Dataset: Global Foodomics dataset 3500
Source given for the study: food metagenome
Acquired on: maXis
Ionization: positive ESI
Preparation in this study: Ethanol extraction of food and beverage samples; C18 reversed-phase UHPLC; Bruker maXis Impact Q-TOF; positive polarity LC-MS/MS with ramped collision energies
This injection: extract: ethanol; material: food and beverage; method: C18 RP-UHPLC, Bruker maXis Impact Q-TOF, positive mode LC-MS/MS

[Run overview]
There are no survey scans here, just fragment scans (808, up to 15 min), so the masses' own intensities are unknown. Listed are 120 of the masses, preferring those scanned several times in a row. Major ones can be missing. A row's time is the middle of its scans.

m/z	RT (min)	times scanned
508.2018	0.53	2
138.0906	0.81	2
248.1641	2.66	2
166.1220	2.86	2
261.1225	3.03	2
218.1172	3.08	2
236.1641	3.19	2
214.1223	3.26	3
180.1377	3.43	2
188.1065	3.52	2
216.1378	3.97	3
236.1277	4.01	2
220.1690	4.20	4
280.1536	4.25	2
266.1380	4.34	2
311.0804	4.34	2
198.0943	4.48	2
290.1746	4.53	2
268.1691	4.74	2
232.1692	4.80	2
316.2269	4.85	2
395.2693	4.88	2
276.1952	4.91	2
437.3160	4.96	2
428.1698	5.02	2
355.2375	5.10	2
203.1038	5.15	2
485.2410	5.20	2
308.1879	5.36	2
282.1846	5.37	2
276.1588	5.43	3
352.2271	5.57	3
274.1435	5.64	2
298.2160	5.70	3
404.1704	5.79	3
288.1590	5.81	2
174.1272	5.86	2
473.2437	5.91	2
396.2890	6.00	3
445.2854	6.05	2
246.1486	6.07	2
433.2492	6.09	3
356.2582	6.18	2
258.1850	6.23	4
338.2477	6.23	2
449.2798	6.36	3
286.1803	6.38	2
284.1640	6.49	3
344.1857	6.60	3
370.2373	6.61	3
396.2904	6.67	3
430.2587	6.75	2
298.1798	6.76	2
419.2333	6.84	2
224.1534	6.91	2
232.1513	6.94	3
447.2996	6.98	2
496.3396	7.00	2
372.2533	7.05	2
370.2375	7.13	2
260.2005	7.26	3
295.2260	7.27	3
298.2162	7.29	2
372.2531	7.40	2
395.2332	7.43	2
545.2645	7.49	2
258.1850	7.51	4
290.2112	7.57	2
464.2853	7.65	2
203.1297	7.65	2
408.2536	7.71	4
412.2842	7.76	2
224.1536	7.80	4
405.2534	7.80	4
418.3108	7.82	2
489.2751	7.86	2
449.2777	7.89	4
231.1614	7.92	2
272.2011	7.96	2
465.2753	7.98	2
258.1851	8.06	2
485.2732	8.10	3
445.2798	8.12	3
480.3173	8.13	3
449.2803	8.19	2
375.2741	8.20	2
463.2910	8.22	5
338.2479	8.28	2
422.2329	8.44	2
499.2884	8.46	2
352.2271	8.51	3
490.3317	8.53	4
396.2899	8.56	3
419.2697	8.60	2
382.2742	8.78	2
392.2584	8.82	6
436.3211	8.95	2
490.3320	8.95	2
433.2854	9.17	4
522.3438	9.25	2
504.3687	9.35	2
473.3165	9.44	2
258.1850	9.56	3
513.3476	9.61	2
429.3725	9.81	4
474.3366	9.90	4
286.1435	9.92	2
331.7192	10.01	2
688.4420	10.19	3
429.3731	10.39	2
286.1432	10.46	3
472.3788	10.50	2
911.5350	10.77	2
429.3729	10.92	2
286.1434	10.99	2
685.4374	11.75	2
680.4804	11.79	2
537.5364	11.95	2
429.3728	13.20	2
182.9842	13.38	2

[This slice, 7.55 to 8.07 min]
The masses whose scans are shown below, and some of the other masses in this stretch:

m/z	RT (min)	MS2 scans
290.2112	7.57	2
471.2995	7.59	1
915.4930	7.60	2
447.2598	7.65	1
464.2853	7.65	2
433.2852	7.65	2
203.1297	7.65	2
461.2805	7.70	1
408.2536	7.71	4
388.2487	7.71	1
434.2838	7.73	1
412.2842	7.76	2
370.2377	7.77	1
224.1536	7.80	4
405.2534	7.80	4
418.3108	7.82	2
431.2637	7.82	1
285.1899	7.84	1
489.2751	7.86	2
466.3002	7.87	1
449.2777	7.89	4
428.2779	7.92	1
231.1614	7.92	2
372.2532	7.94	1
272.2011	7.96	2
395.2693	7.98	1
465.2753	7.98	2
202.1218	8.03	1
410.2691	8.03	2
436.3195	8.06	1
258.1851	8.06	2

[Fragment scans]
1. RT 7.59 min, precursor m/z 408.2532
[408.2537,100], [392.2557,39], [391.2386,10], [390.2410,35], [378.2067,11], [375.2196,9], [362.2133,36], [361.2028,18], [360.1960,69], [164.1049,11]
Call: Losses from the precursor: H2O to 390.2410.

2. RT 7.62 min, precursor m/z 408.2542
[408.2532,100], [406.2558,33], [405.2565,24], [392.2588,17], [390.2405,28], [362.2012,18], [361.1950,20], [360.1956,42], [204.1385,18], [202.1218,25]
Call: Losses from the precursor: H2O to 390.2405.

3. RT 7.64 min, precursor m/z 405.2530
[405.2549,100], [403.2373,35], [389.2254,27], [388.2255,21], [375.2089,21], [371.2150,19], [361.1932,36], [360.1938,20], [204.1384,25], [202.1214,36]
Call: Best ion formula, uncertain: C26H33N2O2+.

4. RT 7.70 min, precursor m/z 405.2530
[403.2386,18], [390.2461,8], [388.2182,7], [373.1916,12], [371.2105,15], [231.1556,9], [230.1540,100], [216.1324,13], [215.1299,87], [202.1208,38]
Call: Best ion formula, uncertain: C26H33N2O2+. (p = 0.59).
Annotated peaks:
  m/z 230.1540 C15H20NO+
  m/z 371.2105 C25H27N2O+

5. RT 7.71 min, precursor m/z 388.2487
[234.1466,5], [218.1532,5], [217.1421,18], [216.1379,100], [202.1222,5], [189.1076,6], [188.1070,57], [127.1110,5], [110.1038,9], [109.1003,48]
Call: Best ion formula, uncertain: C23H34NO4+. Another ion of the same compound would help confirm this. (p = 0.74).
Annotated peaks:
  m/z 109.1003 C8H13+
  m/z 127.1110 C8H15O+
  m/z 188.1070 C12H14NO+
  m/z 216.1379 C14H18NO+
  m/z 218.1532 C14H20NO+
  m/z 234.1466 C14H20NO2+

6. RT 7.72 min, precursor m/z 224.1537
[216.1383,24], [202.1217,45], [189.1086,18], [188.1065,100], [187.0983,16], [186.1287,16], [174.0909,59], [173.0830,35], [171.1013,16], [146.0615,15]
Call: No annotation.

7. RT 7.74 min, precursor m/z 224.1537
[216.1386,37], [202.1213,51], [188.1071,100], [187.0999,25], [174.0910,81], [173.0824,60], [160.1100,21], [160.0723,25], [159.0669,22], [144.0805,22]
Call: No confident match or formula.

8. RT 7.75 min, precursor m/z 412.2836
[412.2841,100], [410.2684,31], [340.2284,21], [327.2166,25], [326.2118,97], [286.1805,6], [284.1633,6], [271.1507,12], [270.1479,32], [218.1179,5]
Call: Best ion formula, uncertain: C26H38NO3+. (p = 0.78).
Annotated peaks:
  m/z 218.1179 C13H16NO2+
  m/z 270.1479 C17H20NO2+
  m/z 284.1633 C18H22NO2+
  m/z 286.1805 C18H24NO2+
  m/z 326.2118 C21H28NO2+
  m/z 340.2284 C22H30NO2+
  m/z 412.2841 C26H38NO3+ precursor

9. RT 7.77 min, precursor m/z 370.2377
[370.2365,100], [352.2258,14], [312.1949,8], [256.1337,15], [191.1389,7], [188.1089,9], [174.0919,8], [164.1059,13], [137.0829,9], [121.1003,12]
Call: Best ion formula, uncertain: C23H32NO3+. (p = 0.82).
Annotated peaks:
  m/z 121.1003 C9H13+
  m/z 164.1059 C10H14NO+
  m/z 174.0919 C11H12NO+
  m/z 256.1337 C16H18NO2+
  m/z 312.1949 C20H26NO2+
  m/z 352.2258 C23H30NO2+
  m/z 370.2365 C23H32NO3+ precursor

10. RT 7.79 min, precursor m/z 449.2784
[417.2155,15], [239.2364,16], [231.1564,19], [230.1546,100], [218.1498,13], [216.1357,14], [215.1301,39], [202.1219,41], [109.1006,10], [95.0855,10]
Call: Low-mass fragments fit 109.1006 C8H13+, 95.0855 C7H11+.

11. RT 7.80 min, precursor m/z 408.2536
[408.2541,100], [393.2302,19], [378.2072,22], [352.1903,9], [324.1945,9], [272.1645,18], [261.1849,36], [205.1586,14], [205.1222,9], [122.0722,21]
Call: Losses from the precursor: C4H8 to 352.1903. Candidate ion formulas, none certain: C26H34NO3+, score 0.87. Under C26H34NO3+: fragment formulas: 378.2072 C24H28NO3+, 352.1903 C22H26NO3+, 324.1945 C21H26NO2+, 272.1645 C17H22NO2+, 261.1849 C17H25O2+, 205.1586 C14H21O+, 205.1222 C13H17O2+.

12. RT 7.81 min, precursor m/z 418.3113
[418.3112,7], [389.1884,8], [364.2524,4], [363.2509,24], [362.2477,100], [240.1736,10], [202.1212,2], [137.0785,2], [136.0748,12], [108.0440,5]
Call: Best ion formula, uncertain: C29H40NO+. (p = 0.71).
Annotated peaks:
  m/z 108.0440 C6H6NO+
  m/z 136.0748 C8H10NO+
  m/z 240.1736 C17H22N+
  m/z 362.2477 C25H32NO+
  m/z 418.3112 C29H40NO+ precursor

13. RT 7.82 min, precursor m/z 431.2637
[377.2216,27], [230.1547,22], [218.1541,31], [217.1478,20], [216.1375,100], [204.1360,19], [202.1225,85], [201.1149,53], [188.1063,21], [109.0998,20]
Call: The ion at 216.1375 would be the monomer if this is a proton-bound dimer.

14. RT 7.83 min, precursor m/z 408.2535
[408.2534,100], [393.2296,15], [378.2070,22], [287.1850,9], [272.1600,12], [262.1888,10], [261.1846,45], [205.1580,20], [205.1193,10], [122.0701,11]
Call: Unassigned.

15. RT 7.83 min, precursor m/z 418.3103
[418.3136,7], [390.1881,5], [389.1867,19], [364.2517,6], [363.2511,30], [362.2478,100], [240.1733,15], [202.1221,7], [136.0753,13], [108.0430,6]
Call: Best ion formula, uncertain: C29H40NO+. (p = 0.71).
Annotated peaks:
  m/z 108.0430 C6H6NO+
  m/z 136.0753 C8H10NO+
  m/z 240.1733 C17H22N+
  m/z 362.2478 C25H32NO+

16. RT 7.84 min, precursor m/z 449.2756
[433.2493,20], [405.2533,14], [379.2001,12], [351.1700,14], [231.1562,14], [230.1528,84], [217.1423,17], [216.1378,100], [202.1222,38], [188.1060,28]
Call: Candidate ion formulas, none certain: C28H37N2O3+, score 0.21.

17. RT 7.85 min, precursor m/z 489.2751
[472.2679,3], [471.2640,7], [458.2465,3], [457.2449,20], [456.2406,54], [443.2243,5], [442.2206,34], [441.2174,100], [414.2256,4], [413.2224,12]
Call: Candidate ion formulas, none certain: C30H37N2O4+, score 0.27.

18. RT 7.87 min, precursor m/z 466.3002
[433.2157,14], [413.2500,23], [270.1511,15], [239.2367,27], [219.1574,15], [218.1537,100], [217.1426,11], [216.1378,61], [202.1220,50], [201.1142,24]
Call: Candidate ion formulas, none certain: C22H44NO9+, score 0.44.

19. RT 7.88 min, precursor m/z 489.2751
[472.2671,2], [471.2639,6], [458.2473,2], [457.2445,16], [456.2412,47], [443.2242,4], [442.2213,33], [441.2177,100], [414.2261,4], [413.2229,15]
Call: Candidate ion formulas, none certain: C30H37N2O4+, score 0.41.

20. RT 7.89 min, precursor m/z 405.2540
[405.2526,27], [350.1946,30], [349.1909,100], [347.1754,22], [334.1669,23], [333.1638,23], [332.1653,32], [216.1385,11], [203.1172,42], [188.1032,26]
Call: Composition C26H33N2O2+; not identified further. (p = 0.93).
Annotated peaks:
  m/z 203.1172 C12H15N2O+
  m/z 216.1385 C14H18NO+
  m/z 332.1653 C22H22NO2+
  m/z 347.1754 C22H23N2O2+
  m/z 349.1909 C22H25N2O2+
  m/z 405.2526 C26H33N2O2+ precursor

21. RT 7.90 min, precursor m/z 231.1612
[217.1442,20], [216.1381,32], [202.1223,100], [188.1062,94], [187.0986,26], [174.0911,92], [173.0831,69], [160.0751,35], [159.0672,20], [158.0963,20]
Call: Low-mass fragments fit 158.0963 C11H12N+.

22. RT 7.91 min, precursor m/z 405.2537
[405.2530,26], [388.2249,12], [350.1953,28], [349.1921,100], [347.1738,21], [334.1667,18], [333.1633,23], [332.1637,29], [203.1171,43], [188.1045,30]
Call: Best ion formula, uncertain: C26H33N2O2+. (p = 0.64).
Annotated peaks:
  m/z 188.1045 C12H14NO+
  m/z 203.1171 C12H15N2O+
  m/z 332.1637 C22H22NO2+
  m/z 347.1738 C22H23N2O2+
  m/z 349.1921 C22H25N2O2+
  m/z 388.2249 C26H30NO2+
  m/z 405.2530 C26H33N2O2+ precursor
Possible structures for C26H32N2O2 [M+H]+ (probability):
  CCOc1ccc2c(c1)C(C)=CC(C)(C)N2c1cc(O)cc2c1NC(C)(C)C=C2C: 16%
  other: 84%

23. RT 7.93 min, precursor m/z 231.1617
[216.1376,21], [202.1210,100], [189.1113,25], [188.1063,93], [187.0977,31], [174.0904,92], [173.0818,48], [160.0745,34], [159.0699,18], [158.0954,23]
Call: No confident match or formula.

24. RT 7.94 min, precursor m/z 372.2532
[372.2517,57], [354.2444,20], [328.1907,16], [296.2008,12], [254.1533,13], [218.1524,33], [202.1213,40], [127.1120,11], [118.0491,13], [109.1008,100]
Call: Best ion formula, uncertain: C23H34NO3+. (p = 0.67).
Annotated peaks:
  m/z 109.1008 C8H13+
  m/z 118.0491 C4H8NO3+
  m/z 127.1120 C8H15O+
  m/z 218.1524 C14H20NO+
  m/z 254.1533 C17H20NO+
  m/z 296.2008 C20H26NO+
  m/z 328.1907 C20H26NO3+
  m/z 354.2444 C23H32NO2+
  m/z 372.2517 C23H34NO3+ precursor

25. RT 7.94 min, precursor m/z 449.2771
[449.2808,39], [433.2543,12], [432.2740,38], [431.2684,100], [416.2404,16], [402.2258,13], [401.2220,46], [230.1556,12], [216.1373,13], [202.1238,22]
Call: Candidate ion formulas, none certain: C28H37N2O3+, score 0.63. If right, neutral C28H36N2O3, [M+H]+. Under C28H37N2O3+: peaks explained: 431.2684 C28H35N2O2+, 401.2220 C26H29N2O2+, 216.1373 C14H18NO+.

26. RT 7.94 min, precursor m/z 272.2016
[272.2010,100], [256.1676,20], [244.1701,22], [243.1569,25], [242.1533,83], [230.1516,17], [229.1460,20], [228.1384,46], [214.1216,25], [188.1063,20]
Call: Best ion formula, uncertain: C18H26NO+. (p = 0.63).
Annotated peaks:
  m/z 188.1063 C12H14NO+
  m/z 214.1216 C14H16NO+
  m/z 228.1384 C15H18NO+
  m/z 230.1516 C15H20NO+
  m/z 242.1533 C16H20NO+
  m/z 244.1701 C16H22NO+
  m/z 256.1676 C17H22NO+
  m/z 272.2010 C18H26NO+ precursor

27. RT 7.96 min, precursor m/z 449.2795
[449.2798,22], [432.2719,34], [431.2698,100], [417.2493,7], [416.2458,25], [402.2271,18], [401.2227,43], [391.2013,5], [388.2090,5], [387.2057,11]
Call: Losses from the precursor: H2O to 431.2698. Candidate ion formulas, none certain: C28H37N2O3+, score 0.83. If right, neutral C28H36N2O3, [M+H]+. Under C28H37N2O3+: fragment formulas: 431.2698 C28H35N2O2+, 401.2227 C26H29N2O2+, 391.2013 C24H27N2O3+, 387.2057 C25H27N2O2+.

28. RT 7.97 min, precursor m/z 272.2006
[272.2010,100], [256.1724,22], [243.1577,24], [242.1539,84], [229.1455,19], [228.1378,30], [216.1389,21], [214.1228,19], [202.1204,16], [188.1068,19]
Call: Best ion formula, uncertain: C18H26NO+. (p = 0.63).
Annotated peaks:
  m/z 188.1068 C12H14NO+
  m/z 214.1228 C14H16NO+
  m/z 216.1389 C14H18NO+
  m/z 228.1378 C15H18NO+
  m/z 242.1539 C16H20NO+
  m/z 272.2010 C18H26NO+ precursor

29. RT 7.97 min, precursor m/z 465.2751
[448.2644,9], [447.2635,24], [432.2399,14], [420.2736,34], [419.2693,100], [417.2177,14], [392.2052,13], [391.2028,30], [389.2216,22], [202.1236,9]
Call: Composition C28H37N2O4+; not identified further. (p = 0.97).
Annotated peaks:
  m/z 389.2216 C25H29N2O2+
  m/z 391.2028 C24H27N2O3+
  m/z 417.2177 C26H29N2O3+
  m/z 419.2693 C27H35N2O2+
  m/z 447.2635 C28H35N2O3+

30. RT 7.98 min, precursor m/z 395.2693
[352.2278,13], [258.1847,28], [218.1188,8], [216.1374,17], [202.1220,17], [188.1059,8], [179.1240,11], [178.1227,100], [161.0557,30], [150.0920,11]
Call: Best ion formula, uncertain: C25H35N2O2+. (p = 0.59).
Annotated peaks:
  m/z 150.0920 C9H12NO+
  m/z 178.1227 C11H16NO+
  m/z 188.1059 C12H14NO+
  m/z 216.1374 C14H18NO+
  m/z 258.1847 C17H24NO+
  m/z 352.2278 C23H30NO2+

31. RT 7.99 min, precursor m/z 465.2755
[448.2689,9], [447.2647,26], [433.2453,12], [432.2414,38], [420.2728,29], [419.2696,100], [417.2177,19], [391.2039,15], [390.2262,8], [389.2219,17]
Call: Composition C28H37N2O4+; not identified further. (p = 0.97).
Annotated peaks:
  m/z 389.2219 C25H29N2O2+
  m/z 417.2177 C26H29N2O3+
  m/z 419.2696 C27H35N2O2+
  m/z 447.2647 C28H35N2O3+

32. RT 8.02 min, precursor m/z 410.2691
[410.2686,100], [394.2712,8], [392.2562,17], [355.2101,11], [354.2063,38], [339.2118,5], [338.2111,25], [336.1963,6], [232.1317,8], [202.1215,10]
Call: Best ion formula, uncertain: C26H36NO3+. (p = 0.51).
Annotated peaks:
  m/z 232.1317 C14H18NO2+
  m/z 336.1963 C22H26NO2+
  m/z 338.2111 C22H28NO2+
  m/z 354.2063 C22H28NO3+
  m/z 392.2562 C26H34NO2+
  m/z 410.2686 C26H36NO3+ precursor

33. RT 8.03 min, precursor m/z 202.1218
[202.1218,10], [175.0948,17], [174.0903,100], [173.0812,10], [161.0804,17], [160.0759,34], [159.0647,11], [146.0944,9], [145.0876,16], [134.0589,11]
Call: Composition C13H16NO+; not identified further. (p = 1.00).
Annotated peaks:
  m/z 134.0589 C8H8NO+
  m/z 146.0944 C10H12N+
  m/z 160.0759 C10H10NO+
  m/z 174.0903 C11H12NO+

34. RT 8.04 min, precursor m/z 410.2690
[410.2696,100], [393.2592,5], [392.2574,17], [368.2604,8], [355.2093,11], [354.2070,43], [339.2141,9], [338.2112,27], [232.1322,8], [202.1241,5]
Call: Best ion formula, uncertain: C26H36NO3+. (p = 0.51).
Annotated peaks:
  m/z 232.1322 C14H18NO2+
  m/z 338.2112 C22H28NO2+
  m/z 354.2070 C22H28NO3+
  m/z 392.2574 C26H34NO2+
  m/z 410.2696 C26H36NO3+ precursor

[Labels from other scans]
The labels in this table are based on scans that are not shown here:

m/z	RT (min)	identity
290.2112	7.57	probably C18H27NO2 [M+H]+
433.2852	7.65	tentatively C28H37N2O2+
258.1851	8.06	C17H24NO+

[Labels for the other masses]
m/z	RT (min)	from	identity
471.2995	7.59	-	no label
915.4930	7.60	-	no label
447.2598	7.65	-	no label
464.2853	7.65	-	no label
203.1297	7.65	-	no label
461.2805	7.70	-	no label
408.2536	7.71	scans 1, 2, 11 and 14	no label
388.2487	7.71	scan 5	tentatively C23H34NO4+
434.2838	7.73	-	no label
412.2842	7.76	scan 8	tentatively C26H38NO3+
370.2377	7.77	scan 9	tentatively C23H32NO3+
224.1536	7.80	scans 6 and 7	no label
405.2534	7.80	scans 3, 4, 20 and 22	tentatively C26H33N2O2+
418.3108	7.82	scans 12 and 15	tentatively C29H40NO+
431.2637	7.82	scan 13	no label
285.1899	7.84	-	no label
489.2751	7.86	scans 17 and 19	no label
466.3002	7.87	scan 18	no label
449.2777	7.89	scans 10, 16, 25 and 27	no label
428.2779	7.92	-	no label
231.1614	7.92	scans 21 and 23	no label
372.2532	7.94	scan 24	tentatively C23H34NO3+
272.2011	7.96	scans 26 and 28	tentatively C18H26NO+
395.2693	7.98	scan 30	tentatively C25H35N2O2+
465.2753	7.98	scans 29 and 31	C28H37N2O4+
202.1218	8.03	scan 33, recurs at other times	C13H16NO+ (perhaps background, or a peak's tail)
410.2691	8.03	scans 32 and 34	tentatively C26H36NO3+
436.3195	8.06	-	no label